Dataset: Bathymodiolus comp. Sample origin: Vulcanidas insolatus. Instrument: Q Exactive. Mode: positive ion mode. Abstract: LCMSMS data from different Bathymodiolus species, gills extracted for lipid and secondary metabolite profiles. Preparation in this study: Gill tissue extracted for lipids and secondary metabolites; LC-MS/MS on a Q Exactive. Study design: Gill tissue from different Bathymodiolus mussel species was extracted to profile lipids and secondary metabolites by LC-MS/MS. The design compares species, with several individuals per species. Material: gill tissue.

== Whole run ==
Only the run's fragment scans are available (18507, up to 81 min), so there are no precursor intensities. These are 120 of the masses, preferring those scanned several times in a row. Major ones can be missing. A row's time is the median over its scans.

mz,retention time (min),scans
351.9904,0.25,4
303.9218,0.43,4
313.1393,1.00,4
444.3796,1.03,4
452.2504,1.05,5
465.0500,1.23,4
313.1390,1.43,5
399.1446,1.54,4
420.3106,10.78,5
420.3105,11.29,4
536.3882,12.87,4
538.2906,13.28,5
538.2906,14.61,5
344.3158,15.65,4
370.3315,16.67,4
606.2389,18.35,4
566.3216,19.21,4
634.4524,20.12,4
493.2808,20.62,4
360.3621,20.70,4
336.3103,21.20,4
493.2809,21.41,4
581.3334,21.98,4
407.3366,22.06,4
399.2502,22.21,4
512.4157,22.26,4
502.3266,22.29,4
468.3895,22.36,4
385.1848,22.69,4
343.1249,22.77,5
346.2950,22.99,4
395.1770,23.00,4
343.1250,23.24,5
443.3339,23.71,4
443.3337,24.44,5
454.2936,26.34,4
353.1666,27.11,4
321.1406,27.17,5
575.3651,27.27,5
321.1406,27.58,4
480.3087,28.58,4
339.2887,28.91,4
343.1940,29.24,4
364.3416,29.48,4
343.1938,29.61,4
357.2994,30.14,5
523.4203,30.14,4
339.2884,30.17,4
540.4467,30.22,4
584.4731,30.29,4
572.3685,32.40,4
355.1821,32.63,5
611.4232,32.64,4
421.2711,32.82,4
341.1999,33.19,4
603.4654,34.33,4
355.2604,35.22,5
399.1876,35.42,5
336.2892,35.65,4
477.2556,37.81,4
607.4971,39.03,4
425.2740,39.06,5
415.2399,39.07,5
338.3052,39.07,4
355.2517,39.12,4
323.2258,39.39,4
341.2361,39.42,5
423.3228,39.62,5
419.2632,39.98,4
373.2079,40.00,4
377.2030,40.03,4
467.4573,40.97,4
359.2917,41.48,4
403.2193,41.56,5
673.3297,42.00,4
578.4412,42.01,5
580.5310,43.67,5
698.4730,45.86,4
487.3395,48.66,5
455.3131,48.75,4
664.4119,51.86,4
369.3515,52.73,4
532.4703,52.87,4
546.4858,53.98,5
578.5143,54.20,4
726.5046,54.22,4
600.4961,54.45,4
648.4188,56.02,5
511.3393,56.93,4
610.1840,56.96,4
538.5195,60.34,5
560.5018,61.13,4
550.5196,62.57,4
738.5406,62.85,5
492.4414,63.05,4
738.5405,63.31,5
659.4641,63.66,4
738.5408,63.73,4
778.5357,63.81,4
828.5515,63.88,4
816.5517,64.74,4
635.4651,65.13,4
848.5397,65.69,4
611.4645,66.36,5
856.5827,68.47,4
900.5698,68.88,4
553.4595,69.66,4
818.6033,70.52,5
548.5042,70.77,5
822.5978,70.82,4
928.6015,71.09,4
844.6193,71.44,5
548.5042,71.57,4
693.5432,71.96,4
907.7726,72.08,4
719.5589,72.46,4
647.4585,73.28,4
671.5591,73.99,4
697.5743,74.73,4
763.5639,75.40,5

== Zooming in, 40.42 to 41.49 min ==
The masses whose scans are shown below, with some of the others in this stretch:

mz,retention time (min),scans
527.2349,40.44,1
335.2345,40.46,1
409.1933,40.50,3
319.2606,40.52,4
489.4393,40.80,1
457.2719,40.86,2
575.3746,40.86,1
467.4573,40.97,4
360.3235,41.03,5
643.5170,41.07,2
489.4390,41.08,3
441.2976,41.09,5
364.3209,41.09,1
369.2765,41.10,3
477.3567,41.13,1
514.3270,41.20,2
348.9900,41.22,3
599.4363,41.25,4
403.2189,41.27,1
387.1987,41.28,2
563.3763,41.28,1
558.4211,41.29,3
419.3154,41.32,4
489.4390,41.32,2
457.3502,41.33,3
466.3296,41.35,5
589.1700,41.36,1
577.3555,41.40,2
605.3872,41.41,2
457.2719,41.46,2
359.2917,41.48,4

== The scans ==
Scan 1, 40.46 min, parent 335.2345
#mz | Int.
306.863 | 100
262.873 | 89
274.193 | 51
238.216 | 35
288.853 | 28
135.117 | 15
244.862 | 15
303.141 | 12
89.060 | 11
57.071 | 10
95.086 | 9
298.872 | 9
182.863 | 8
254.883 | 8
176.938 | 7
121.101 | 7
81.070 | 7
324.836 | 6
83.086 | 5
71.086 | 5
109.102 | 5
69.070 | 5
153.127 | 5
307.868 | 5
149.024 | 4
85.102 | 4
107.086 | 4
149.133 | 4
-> By mass alone: 135.117 C10H15+, 121.101 C9H13+, 109.102 C8H13+, 95.086 C7H11+, 89.060 C4H9O2+, 83.086 C6H11+, 81.070 C6H9+, 71.086 C5H11+. No formula scored well. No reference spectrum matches.

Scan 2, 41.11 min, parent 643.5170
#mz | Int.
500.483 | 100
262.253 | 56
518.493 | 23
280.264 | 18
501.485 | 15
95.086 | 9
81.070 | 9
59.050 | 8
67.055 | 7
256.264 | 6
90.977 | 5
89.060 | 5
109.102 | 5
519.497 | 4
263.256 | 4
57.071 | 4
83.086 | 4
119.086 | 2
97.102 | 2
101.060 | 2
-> Tentatively CCCCCCCCCC=CCCC=CC(O)C(COP(=O)(O)CCN)NC(=O)CCCCCCCCCCCCCCC or a related isomer (C36H71N2O5P, [M+H]+). Class: Sphingolipids.
Possible structures for C36H71N2O5P [M+H]+ (probability):
CCCCCCCCCC=CCCC=CC(O)C(COP(=O)(O)CCN)NC(=O)CCCCCCCCCCCCCCC (38%)
other (62%)
Peak assignments:
518.493: C34H64NO2+
500.483: C34H62NO+
280.264: C18H34NO+
262.253: C18H32N+
256.264: C16H34NO+
109.102: C8H13+
95.086: C7H11+
81.070: C6H9+
67.055: C5H7+
59.050: C3H7O+

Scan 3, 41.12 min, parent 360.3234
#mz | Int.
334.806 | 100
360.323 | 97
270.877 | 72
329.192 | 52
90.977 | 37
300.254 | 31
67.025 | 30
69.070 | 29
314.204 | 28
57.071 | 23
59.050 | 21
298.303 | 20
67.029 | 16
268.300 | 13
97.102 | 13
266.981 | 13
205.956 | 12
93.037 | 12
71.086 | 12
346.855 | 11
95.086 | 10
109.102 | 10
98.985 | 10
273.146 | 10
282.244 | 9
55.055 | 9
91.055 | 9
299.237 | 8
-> Ion formula probably C22H43NNaO+. Another ion of the same compound would help confirm this.

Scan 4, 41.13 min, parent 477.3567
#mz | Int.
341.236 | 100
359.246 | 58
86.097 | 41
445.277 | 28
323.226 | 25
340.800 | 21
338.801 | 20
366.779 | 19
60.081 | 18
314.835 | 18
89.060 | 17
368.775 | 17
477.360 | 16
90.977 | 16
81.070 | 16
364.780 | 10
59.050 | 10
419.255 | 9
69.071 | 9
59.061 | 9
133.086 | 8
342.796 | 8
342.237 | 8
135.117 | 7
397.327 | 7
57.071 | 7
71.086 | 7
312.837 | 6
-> By mass alone: 135.117 C10H15+, 89.060 C4H9O2+, 86.097 C5H12N+, 81.070 C6H9+, 71.086 C5H11+, 69.071 C5H9+, 60.081 C3H10N+, 59.061 C2H7N2+, 59.050 C3H7O+. No formula scored well. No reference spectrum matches.

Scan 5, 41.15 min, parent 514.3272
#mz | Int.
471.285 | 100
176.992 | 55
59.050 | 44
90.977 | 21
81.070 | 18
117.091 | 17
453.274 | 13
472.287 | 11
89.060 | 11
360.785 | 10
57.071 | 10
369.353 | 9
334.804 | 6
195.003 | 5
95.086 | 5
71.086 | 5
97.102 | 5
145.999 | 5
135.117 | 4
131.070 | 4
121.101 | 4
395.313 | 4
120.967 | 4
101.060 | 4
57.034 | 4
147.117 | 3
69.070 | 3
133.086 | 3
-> Tentatively the lipid LPE O-20:2 (C25H50NO6P, [M+Na]+).
Peak assignments:
471.285: C23H45NaO6P+
453.274: C23H43NaO5P+
195.003: C3H9NaO6P+
176.992: C3H7NaO5P+
145.999: C2H6NNaO3P+
135.117: C10H15+
117.091: C6H13O2+
97.102: C7H13+
95.086: C7H11+
81.070: C6H9+
71.086: C5H11+
59.050: C3H7O+
57.071: C4H9+

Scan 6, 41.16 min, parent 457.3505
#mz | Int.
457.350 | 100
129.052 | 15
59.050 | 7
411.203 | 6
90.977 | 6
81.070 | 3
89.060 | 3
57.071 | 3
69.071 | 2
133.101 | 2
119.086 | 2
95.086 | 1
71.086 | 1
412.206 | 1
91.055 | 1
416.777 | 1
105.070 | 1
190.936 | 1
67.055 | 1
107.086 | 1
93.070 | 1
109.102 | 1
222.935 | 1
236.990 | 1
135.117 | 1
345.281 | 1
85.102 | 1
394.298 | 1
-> By mass alone: 135.117 C10H15+, 133.101 C10H13+, 119.086 C9H11+, 109.102 C8H13+, 107.086 C8H11+, 105.070 C8H9+, 95.086 C7H11+, 93.070 C7H9+, 91.055 C7H7+, 89.060 C4H9O2+, 85.102 C6H13+, 81.070 C6H9+, 69.071 C5H9+, 67.055 C5H7+, 57.071 C4H9+. No formula scored well. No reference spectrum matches.

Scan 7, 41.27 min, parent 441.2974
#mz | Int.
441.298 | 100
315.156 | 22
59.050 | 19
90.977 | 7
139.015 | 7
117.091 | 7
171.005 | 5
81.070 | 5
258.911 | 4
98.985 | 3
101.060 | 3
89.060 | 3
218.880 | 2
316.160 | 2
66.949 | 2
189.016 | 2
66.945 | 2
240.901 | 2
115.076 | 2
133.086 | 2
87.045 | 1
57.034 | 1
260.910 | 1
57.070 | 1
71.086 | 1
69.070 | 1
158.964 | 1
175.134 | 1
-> Ion formula probably C26H42NaO4+.
Peak assignments:
441.298: precursor
189.016: C8H6NaO4+
117.091: C6H13O2+
115.076: C6H11O2+
101.060: C5H9O2+
87.045: C4H7O2+
81.070: C6H9+
71.086: C5H11+
59.050: C3H7O+
57.070: C4H9+
57.034: C3H5O+

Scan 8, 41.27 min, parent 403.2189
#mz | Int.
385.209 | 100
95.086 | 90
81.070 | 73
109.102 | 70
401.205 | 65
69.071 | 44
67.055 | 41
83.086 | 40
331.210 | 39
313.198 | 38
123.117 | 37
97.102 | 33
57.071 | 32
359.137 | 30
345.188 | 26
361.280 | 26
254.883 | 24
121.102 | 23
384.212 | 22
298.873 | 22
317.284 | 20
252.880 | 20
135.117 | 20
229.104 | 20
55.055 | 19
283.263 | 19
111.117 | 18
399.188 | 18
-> Precursor loses H2O to 385.209. Formula candidates: C17H31N4O7+, score 0.62. The first would be C17H30N4O7 as [M+H]+. Under C17H31N4O7+: fragments: 385.209 C17H29N4O6+, 229.104 C6H17N2O7+, 135.117 C10H15+, 123.117 C9H15+, 121.102 C9H13+, 111.117 C8H15+, 109.102 C8H13+, 97.102 C7H13+, 95.086 C7H11+, 83.086 C6H11+, 81.070 C6H9+, 69.071 C5H9+, 67.055 C5H7+, 57.071 C4H9+, 55.055 C4H7+. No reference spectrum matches.

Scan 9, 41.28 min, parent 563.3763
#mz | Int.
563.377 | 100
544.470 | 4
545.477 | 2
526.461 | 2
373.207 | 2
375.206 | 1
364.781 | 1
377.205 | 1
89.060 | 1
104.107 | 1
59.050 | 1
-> The ion is C27H56NaO10+. Another ion of the same compound would help confirm this.

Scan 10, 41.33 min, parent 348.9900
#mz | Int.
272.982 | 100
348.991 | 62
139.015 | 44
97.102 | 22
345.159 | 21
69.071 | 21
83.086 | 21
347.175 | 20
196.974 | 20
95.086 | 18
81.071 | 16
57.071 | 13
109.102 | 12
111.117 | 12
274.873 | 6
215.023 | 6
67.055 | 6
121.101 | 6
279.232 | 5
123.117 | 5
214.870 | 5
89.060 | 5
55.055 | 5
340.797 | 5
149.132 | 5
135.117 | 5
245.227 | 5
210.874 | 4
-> Ion formula probably C9H18Cl3NaO4P+.
Peak assignments:
348.991: precursor
123.117: C9H15+
121.101: C9H13+
111.117: C8H15+
109.102: C8H13+
97.102: C7H13+
95.086: C7H11+
83.086: C6H11+
81.071: C6H9+
69.071: C5H9+
67.055: C5H7+
57.071: C4H9+
55.055: C4H7+

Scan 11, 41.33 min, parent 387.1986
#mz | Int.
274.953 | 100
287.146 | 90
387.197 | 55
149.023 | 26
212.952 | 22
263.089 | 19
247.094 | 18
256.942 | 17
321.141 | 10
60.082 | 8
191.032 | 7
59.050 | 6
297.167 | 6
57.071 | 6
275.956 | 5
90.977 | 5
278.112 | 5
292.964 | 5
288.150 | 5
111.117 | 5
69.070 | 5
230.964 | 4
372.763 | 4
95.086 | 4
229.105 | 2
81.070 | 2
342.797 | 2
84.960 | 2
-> By mass alone: 111.117 C8H15+, 69.070 C5H9+, 59.050 C3H7O+, 57.071 C4H9+. No formula scored well. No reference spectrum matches.

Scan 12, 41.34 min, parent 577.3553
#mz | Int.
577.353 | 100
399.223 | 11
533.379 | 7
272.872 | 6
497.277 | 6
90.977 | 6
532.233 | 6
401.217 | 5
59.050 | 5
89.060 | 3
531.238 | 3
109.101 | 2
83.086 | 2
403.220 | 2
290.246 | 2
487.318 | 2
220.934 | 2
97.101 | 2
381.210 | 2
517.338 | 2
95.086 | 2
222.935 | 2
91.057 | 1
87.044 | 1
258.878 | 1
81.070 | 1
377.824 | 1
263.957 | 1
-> By mass alone: 109.101 C8H13+, 97.101 C7H13+, 95.086 C7H11+, 89.060 C4H9O2+, 87.044 C4H7O2+, 83.086 C6H11+, 81.070 C6H9+, 59.050 C3H7O+. No formula scored well. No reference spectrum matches.

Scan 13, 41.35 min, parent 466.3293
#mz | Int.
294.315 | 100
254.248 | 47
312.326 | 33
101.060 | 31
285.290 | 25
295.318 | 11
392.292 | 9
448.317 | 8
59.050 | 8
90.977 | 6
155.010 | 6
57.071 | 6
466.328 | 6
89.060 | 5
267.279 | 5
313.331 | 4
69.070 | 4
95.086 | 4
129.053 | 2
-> Likely formula C23H48NO6P ([M+H]+, ion C23H49NO6P+). Class: Glycerophospholipids.
Peak assignments:
466.328: precursor
294.315: C20H40N+
254.248: C16H32NO+
155.010: C3H8O5P+
101.060: C5H9O2+
95.086: C7H11+
69.070: C5H9+
59.050: C3H7O+
57.071: C4H9+

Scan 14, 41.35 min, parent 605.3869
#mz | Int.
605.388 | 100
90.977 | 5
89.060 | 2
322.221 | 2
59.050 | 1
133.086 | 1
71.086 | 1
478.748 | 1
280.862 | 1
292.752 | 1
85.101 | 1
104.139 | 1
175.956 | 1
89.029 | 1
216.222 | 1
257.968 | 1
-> By mass alone: 133.086 C6H13O3+, 89.060 C4H9O2+, 85.101 C6H13+, 71.086 C5H11+. No formula scored well. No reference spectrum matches.

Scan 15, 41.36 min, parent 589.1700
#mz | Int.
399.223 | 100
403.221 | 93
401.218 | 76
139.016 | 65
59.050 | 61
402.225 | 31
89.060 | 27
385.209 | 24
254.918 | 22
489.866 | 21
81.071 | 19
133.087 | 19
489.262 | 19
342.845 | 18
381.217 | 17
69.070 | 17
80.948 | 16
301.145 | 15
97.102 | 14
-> By mass alone: 133.087 C6H13O3+, 97.102 C7H13+, 89.060 C4H9O2+, 81.071 C6H9+, 69.070 C5H9+, 59.050 C3H7O+. No formula scored well. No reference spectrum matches.

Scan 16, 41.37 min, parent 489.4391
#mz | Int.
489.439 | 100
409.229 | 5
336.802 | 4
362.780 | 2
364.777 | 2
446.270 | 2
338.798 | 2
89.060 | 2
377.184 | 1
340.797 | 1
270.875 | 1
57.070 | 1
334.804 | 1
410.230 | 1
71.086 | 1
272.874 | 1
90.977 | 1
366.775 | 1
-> The ion is C29H58N2NaO2+. Another ion of the same compound would help confirm this.

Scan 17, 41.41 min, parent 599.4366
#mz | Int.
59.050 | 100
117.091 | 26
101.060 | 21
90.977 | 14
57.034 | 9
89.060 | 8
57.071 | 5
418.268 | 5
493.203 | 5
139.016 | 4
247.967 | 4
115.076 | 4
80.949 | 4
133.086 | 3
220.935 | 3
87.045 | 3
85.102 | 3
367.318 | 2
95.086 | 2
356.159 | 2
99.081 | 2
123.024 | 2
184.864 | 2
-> Tentatively CC(O)COC(C)COC(C)COC(C)COC(C)COCC(C)OCC(C)OCC(C)OCC(C)OCC(C)O or a related isomer (C30H62O11, [M+H]+). Class: Organooxygen compounds.
Peak assignments:
117.091: C6H13O2+
115.076: C6H11O2+
101.060: C5H9O2+
89.060: C4H9O2+
59.050: C3H7O+
57.071: C4H9+
57.034: C3H5O+

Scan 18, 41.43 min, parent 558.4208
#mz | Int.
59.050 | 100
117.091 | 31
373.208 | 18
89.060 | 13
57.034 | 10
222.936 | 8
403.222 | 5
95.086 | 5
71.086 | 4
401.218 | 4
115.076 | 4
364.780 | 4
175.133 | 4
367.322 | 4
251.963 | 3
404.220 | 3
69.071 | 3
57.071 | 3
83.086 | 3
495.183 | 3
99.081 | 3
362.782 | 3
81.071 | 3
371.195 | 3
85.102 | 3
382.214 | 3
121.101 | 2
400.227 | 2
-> [M+NH4]+ of C27H56O10; best candidate, uncertain: PPG (9), CC(O)COC(C)COC(C)COC(C)COC(C)COC(C)COC(C)COC(C)COC(C)CO. Class: Organooxygen compounds.
Possible structures for C27H56O10 [M+NH4]+ (probability):
PPG (9), CC(O)COC(C)COC(C)COC(C)COC(C)COC(C)COC(C)COC(C)COC(C)CO (55%)
other (45%)
Peak assignments:
373.208: C15H33O10+
117.091: C6H13O2+
95.086: C7H11+
89.060: C4H9O2+
71.086: C5H11+
59.050: C3H7O+
57.034: C3H5O+

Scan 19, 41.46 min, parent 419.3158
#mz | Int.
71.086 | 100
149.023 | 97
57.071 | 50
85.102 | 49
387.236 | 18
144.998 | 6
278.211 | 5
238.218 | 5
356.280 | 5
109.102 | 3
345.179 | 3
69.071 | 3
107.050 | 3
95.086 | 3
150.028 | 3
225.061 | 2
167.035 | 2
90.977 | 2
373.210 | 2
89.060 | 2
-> By mass alone: 85.102 C6H13+, 71.086 C5H11+. No formula scored well. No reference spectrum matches.

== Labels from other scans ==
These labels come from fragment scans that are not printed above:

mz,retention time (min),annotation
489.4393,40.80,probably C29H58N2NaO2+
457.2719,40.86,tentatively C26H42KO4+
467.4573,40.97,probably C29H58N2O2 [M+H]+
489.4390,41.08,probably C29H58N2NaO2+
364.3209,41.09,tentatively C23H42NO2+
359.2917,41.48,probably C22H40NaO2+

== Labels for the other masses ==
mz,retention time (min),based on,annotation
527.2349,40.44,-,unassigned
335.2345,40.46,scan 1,unassigned
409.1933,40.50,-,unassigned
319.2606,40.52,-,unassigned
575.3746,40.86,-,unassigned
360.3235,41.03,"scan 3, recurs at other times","tentatively C22H43NNaO+ (perhaps background, or a peak's tail)"
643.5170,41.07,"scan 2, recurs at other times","tentatively CCCCCCCCCC=CCCC=CC(O)C(COP(=O)(O)CCN)NC(=O)CCCCCCCCCCCCCCC or an isomer, C36H71N2O5P [M+H]+ (perhaps background, or a peak's tail)"
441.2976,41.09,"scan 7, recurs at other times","tentatively C26H42NaO4+ (perhaps background, or a peak's tail)"
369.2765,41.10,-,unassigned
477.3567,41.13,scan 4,unassigned
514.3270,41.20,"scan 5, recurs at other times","tentatively LPE O-20:2, C25H50NO6P [M+Na]+ (perhaps background, or a peak's tail)"
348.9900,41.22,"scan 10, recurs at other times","tentatively C9H18Cl3NaO4P+ (perhaps background, or a peak's tail)"
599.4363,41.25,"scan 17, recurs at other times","tentatively CC(O)COC(C)COC(C)COC(C)COC(C)COCC(C)OCC(C)OCC(C)OCC(C)OCC(C)O or an isomer, C30H62O11 [M+H]+, usually a lab contaminant (perhaps background, or a peak's tail)"
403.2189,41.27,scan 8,unassigned
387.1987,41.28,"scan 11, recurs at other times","unassigned (perhaps background, or a peak's tail)"
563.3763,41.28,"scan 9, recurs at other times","probably C27H56NaO10+ (perhaps background, or a peak's tail)"
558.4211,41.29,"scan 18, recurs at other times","tentatively PPG (9), C27H56O10 [M+NH4]+, usually a lab contaminant (perhaps background, or a peak's tail)"
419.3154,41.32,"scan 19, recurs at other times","unassigned (perhaps background, or a peak's tail)"
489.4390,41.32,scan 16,probably C29H58N2NaO2+
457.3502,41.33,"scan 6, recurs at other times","unassigned (perhaps background, or a peak's tail)"
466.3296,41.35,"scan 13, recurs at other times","probably C23H48NO6P [M+H]+ (perhaps background, or a peak's tail)"
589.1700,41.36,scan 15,unassigned
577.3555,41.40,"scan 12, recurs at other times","unassigned (perhaps background, or a peak's tail)"
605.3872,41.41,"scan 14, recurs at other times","unassigned (perhaps background, or a peak's tail)"
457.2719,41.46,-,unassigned